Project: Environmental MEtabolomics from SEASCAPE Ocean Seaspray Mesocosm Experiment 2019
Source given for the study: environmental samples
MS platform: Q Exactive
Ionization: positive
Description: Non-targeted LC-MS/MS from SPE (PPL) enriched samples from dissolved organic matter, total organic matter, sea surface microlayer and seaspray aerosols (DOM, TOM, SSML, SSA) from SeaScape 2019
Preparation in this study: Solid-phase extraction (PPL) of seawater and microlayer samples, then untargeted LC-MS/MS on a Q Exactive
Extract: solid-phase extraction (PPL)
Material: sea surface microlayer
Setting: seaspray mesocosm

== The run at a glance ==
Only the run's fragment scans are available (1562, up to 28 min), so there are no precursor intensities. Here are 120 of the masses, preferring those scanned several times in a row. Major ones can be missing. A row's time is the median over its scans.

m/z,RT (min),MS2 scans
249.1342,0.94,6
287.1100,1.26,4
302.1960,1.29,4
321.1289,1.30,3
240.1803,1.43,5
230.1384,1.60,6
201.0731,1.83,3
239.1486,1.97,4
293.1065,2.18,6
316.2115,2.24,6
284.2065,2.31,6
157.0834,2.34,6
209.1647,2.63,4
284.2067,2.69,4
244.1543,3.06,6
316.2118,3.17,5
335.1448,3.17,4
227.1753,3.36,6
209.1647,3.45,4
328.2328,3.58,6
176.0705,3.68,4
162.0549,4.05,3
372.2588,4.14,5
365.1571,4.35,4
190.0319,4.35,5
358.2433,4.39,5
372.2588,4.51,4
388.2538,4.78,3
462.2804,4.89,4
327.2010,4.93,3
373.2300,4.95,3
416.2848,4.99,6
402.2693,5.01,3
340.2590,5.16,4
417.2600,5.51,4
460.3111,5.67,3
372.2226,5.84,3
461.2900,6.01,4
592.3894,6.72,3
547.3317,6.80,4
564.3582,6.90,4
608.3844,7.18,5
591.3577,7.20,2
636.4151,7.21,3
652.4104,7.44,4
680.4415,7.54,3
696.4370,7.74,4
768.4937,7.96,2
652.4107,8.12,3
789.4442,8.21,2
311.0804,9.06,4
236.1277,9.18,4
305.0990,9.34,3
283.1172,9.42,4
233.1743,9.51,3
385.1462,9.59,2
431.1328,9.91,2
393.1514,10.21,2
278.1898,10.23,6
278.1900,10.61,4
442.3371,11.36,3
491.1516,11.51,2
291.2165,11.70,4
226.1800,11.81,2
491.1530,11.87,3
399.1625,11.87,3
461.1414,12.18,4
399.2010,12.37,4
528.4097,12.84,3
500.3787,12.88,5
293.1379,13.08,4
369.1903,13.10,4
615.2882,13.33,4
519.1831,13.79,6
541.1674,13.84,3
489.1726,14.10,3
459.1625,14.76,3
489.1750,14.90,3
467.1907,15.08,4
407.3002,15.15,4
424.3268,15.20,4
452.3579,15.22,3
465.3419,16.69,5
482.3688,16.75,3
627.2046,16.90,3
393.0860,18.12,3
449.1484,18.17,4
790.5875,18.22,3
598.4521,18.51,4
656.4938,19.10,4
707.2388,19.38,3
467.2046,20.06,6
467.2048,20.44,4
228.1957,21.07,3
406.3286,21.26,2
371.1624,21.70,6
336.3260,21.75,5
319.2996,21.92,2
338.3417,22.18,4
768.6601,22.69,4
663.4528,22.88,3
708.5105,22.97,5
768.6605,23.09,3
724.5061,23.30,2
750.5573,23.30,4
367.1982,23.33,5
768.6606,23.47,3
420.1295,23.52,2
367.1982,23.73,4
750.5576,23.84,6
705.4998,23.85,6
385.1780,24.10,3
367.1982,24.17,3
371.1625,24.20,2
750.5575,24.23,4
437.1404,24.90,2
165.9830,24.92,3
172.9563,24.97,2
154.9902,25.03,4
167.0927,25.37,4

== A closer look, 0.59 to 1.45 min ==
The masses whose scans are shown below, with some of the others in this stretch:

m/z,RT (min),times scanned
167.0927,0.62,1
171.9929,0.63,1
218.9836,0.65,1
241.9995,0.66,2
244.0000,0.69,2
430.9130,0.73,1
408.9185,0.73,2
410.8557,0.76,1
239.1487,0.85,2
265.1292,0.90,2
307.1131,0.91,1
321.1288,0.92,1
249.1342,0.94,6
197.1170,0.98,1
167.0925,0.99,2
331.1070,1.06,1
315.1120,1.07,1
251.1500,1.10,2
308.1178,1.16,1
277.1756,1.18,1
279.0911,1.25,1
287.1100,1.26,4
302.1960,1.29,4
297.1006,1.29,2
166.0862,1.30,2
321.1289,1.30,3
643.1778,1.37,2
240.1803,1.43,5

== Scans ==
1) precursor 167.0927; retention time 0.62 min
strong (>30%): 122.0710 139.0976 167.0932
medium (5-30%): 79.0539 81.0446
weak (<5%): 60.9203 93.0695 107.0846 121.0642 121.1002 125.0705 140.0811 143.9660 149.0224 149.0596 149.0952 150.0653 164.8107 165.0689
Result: Ion formula C7H11N4O+; adduct and structure open. Class: Diazines.
Assigned peaks:
  81.0446 C4H5N2+
  122.0710 C6H8N3+
  125.0705 C6H9N2O+
  139.0976 C6H11N4+
  140.0811 C6H10N3O+
  150.0653 C7H8N3O+
  167.0932 C7H11N4O+ (precursor)

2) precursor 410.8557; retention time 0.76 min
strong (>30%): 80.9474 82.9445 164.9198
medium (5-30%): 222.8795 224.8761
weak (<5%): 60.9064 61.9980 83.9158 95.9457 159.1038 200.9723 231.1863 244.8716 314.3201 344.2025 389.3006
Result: Reads as inorganic or metal-containing ion.

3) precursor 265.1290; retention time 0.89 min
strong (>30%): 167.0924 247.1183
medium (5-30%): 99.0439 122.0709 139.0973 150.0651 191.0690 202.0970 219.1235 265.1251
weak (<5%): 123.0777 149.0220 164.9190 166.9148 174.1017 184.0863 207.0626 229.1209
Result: Likely formula C12H16N4O3 ([M+H]+, ion C12H17N4O3+).
Assigned peaks:
  99.0439 C5H7O2+
  122.0709 C6H8N3+
  139.0973 C6H11N4+
  150.0651 C7H8N3O+
  167.0924 C7H11N4O+
  202.0970 C11H12N3O+
  219.1235 C11H15N4O+
  247.1183 C12H15N4O2+

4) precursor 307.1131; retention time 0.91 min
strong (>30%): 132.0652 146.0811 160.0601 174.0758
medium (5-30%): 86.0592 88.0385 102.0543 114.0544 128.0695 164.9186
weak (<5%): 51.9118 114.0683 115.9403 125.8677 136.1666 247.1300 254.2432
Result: Likely formula C11H18N2O8 ([M+H]+, ion C11H19N2O8+). Class: Carboxylic acids and derivatives.
Assigned peaks:
  86.0592 C4H8NO+
  88.0385 C3H6NO2+
  102.0543 C4H8NO2+
  114.0544 C5H8NO2+
  128.0695 C6H10NO2+
  132.0652 C5H10NO3+
  146.0811 C6H12NO3+
  160.0601 C6H10NO4+
  174.0758 C7H12NO4+
Candidates for C11H18N2O8 [M+H]+, with the chance of each:
  CC(C(=O)O)N(CCN(CC(=O)O)CC(=O)O)CC(=O)O 14%
  COC(=O)CN(CCN(CC(=O)O)CC(=O)O)CC(=O)O (in silico) 4%
  CC(CN(CC(=O)O)CC(=O)O)N(CC(=O)O)CC(=O)O 3%
  other 79%

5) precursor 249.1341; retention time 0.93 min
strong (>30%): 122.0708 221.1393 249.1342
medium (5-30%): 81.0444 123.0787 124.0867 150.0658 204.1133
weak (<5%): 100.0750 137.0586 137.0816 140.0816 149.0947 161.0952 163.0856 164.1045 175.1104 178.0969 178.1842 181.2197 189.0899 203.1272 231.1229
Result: Likely formula C12H16N4O2 ([M+H]+, ion C12H17N4O2+). Class: Diazines.
Assigned peaks:
  81.0444 C4H5N2+
  100.0750 C5H10NO+
  122.0708 C6H8N3+
  123.0787 C6H9N3+•
  124.0867 C6H10N3+
  150.0658 C7H8N3O+
  204.1133 C11H14N3O+
  249.1342 C12H17N4O2+ (precursor)
Candidates for C12H16N4O2 [M+H]+, with the chance of each:
  CC(=CC=CO)N(C=O)Cc1cnc(C)nc1N (in silico) 13%
  other 87%

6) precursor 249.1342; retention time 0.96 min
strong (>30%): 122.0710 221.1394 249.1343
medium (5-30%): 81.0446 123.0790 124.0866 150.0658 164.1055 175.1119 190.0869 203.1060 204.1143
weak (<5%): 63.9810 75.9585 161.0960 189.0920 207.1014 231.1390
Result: Likely formula C12H16N4O2 ([M+H]+, ion C12H17N4O2+).
Assigned peaks:
  81.0446 C4H5N2+
  122.0710 C6H8N3+
  123.0790 C6H9N3+•
  124.0866 C6H10N3+
  150.0658 C7H8N3O+
  249.1343 C12H17N4O2+ (precursor)
Candidates for C12H16N4O2 [M+H]+, with the chance of each:
  CC(=CC=CO)N(C=O)Cc1cnc(C)nc1N (in silico) 13%
  other 87%

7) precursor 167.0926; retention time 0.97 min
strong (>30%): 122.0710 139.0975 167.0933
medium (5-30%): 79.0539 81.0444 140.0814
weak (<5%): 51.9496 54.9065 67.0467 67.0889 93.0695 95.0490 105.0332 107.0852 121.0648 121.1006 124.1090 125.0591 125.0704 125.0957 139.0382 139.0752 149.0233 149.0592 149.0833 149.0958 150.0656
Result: Ion formula C7H11N4O+; adduct and structure open. Class: Diazines.
Assigned peaks:
  81.0444 C4H5N2+
  122.0710 C6H8N3+
  125.0704 C6H9N2O+
  139.0975 C6H11N4+
  140.0814 C6H10N3O+
  150.0656 C7H8N3O+
  167.0933 C7H11N4O+ (precursor)

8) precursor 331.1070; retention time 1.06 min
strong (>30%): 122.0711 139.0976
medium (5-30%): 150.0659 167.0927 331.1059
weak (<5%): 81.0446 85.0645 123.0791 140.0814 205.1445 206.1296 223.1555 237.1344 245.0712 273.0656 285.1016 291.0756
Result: Likely formula C12H18N4O5S ([M+H]+, ion C12H19N4O5S+).
Assigned peaks:
  85.0645 C5H9O+
  122.0711 C6H8N3+
  139.0976 C6H11N4+
  150.0659 C7H8N3O+
  167.0927 C7H11N4O+
  223.1555 C11H19N4O+
  291.0756 C9H15N4O5S+
  331.1059 C12H19N4O5S+ (precursor)
Candidates for C12H18N4O5S [M+H]+, with the chance of each:
  CC(=C(CCO)S(=O)(=O)O)N(C=O)Cc1cnc(C)nc1N 34%
  other 66%

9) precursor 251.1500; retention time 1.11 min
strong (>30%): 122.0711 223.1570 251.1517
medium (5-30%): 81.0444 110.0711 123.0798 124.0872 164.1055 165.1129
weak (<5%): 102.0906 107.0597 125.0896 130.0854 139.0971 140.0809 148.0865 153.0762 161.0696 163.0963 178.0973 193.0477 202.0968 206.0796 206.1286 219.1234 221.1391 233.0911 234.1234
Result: Neutral losses: NH3 to 234.1234. Small ions: 165.1129 C8H13N4+, 153.0762 C6H9N4O+, 148.0865 C8H10N3+, 122.0711 C6H8N3+, 110.0711 C5H8N3+, 107.0597 C6H7N2+, 102.0906 C5H12NO+, 81.0444 C4H5N2+. No confident formula. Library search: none.

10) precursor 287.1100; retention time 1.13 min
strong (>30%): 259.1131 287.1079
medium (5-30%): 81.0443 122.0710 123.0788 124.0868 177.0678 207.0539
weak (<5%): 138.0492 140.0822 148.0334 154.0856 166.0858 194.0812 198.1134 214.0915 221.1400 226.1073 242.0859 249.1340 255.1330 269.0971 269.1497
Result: Small ions: 166.0858 C9H12NO2+, 124.0868 C6H10N3+, 122.0710 C6H8N3+, 81.0443 C4H5N2+. No confident formula. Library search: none.

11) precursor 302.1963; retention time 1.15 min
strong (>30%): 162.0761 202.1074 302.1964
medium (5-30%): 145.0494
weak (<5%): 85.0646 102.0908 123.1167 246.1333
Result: Likely CC1(C)CC(O)CC(C)(C)N1CCOC(=O)CCC(=O)O (C15H27NO5, [M+H]+).
Assigned peaks:
  145.0494 C6H9O4+ (*CCOC(=O)CCC(=O)O)
  162.0761 C6H12NO4+
  202.1074 C9H16NO4+
  302.1964 C15H28NO5+ (precursor)
Candidates for C15H27NO5 [M+H]+, with the chance of each:
  CC1(C)CC(O)CC(C)(C)N1CCOC(=O)CCC(=O)O 73%
  other 27%

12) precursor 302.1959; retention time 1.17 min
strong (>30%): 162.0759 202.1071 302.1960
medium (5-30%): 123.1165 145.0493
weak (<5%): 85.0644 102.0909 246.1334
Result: Likely CC1(C)CC(O)CC(C)(C)N1CCOC(=O)CCC(=O)O (C15H27NO5, [M+H]+).
Assigned peaks:
  102.0909 C5H12NO+
  123.1165 C9H15+
  145.0493 C6H9O4+ (*CCOC(=O)CCC(=O)O)
  162.0759 C6H12NO4+
  202.1071 C9H16NO4+
  302.1960 C15H28NO5+ (precursor)
Candidates for C15H27NO5 [M+H]+, with the chance of each:
  CC1(C)CC(O)CC(C)(C)N1CCOC(=O)CCC(=O)O 73%
  other 27%

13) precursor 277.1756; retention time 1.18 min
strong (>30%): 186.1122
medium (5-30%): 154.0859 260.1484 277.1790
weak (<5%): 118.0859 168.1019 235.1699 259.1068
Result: Neutral losses: C3H9NO2 to 186.1122. Tentative formulas, best first: C12H25N2O5+, score 0.90. The first would be C12H24N2O5 as [M+H]+. Under C12H25N2O5+: fragment formulas: 260.1484 C12H22NO5+, 186.1122 C9H16NO3+. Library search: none.

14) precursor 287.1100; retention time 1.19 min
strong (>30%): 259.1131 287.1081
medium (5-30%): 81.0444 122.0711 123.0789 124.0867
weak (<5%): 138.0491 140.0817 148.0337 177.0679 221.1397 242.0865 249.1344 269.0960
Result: Small ions: 124.0867 C6H10N3+, 122.0711 C6H8N3+, 81.0444 C4H5N2+. No confident formula. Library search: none.

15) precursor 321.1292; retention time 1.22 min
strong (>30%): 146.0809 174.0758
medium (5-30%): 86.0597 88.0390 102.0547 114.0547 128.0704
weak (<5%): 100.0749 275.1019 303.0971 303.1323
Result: Likely formula C12H20N2O8 ([M+H]+, ion C12H21N2O8+).
Assigned peaks:
  86.0597 C4H8NO+
  88.0390 C3H6NO2+
  102.0547 C4H8NO2+
  114.0547 C5H8NO2+
  128.0704 C6H10NO2+
  146.0809 C6H12NO3+
  174.0758 C7H12NO4+
Candidates for C12H20N2O8 [M+H]+, with the chance of each:
  COC(=O)CN(CCN(CC(=O)O)CC(=O)OC)CC(=O)O 15%
  CC(C(=O)O)N(CCN(CC(=O)O)C(C)C(=O)O)CC(=O)O 7%
  O=C(O)CCN(CCN(CCC(=O)O)CC(=O)O)CC(=O)O 4%
  other 74%

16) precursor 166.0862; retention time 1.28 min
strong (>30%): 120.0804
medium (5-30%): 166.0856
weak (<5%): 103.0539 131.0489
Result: [M+H]+ of Phenylalanine (C9H11NO2); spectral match. NC(Cc1ccccc1)C(=O)O.
Assigned peaks:
  103.0539 C8H7+
  120.0804 C8H10N+
  131.0489 C9H7O+
  166.0856 C9H12NO2+ (precursor)

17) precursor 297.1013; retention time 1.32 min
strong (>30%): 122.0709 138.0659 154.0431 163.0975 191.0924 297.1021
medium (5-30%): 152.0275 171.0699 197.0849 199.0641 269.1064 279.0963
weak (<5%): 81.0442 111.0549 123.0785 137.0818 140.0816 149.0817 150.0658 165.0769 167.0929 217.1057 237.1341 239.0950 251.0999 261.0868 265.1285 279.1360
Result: Ion formula probably C12H17N4O3S+.
Assigned peaks:
  122.0709 C6H8N3+
  138.0659 C6H8N3O+
  152.0275 C6H6N3S+
  154.0431 C6H8N3S+
  163.0975 C8H11N4+
  171.0699 C6H11N4S+
  191.0924 C9H11N4O+
  197.0849 C8H13N4S+
  199.0641 C7H11N4OS+
  269.1064 C11H17N4O2S+
  297.1021 C12H17N4O3S+ (precursor)

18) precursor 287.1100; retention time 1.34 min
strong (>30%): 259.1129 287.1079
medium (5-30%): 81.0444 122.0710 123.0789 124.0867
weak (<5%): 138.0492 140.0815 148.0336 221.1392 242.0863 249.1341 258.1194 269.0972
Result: Small ions: 124.0867 C6H10N3+, 122.0710 C6H8N3+, 81.0444 C4H5N2+. No confident formula. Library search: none.

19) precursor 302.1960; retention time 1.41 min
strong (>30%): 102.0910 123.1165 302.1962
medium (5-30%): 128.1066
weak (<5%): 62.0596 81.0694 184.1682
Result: Tentatively CC1(C)CC(OC(=O)CCC(=O)O)CC(C)(C)N1CCO (C15H27NO5, [M+H]+).
Assigned peaks:
  102.0910 C5H12NO+
  123.1165 C9H15+
  128.1066 C7H14NO+
  302.1962 C15H28NO5+ (precursor)
Candidates for C15H27NO5 [M+H]+, with the chance of each:
  CC1(C)CC(OC(=O)CCC(=O)O)CC(C)(C)N1CCO 65%
  CC1(C)CC(O)CC(C)(C)N1CCOC(=O)CCC(=O)O 5%
  CCON1C(C)(C)CC(OC(=O)CCC(=O)O)CC1(C)C 4%
  CC(O)N1C(C)(C)CC(OC(=O)CCC(=O)O)CC1(C)C 3%
  other 23%

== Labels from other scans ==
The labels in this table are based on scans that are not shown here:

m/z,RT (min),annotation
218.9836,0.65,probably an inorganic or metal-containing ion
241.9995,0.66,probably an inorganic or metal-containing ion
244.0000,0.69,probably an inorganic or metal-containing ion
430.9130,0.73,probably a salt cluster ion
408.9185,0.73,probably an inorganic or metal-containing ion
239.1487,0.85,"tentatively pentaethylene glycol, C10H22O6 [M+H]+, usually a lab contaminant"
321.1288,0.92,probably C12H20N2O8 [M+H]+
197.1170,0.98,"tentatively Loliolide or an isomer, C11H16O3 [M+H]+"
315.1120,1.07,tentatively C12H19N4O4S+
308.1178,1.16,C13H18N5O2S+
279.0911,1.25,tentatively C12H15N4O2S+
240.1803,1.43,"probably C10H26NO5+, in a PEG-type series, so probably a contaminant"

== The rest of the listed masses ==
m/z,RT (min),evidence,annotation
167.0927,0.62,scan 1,C7H11N4O+
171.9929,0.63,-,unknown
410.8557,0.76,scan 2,probably an inorganic or metal-containing ion
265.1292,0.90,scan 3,probably C12H16N4O3 [M+H]+
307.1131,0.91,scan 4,probably C11H18N2O8 [M+H]+
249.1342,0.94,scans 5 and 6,probably C12H16N4O2 [M+H]+
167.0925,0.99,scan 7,C7H11N4O+
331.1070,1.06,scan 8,probably C12H18N4O5S [M+H]+
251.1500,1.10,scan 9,unknown
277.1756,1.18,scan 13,unknown
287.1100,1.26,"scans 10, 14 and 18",unknown
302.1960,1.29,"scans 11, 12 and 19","likely CC1(C)CC(O)CC(C)(C)N1CCOC(=O)CCC(=O)O, C15H27NO5 [M+H]+, usually a lab contaminant"
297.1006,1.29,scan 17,tentatively C12H17N4O3S+
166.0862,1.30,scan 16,"putatively Phenylalanine, C9H11NO2 [M+H]+"
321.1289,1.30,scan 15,probably C12H20N2O8 [M+H]+
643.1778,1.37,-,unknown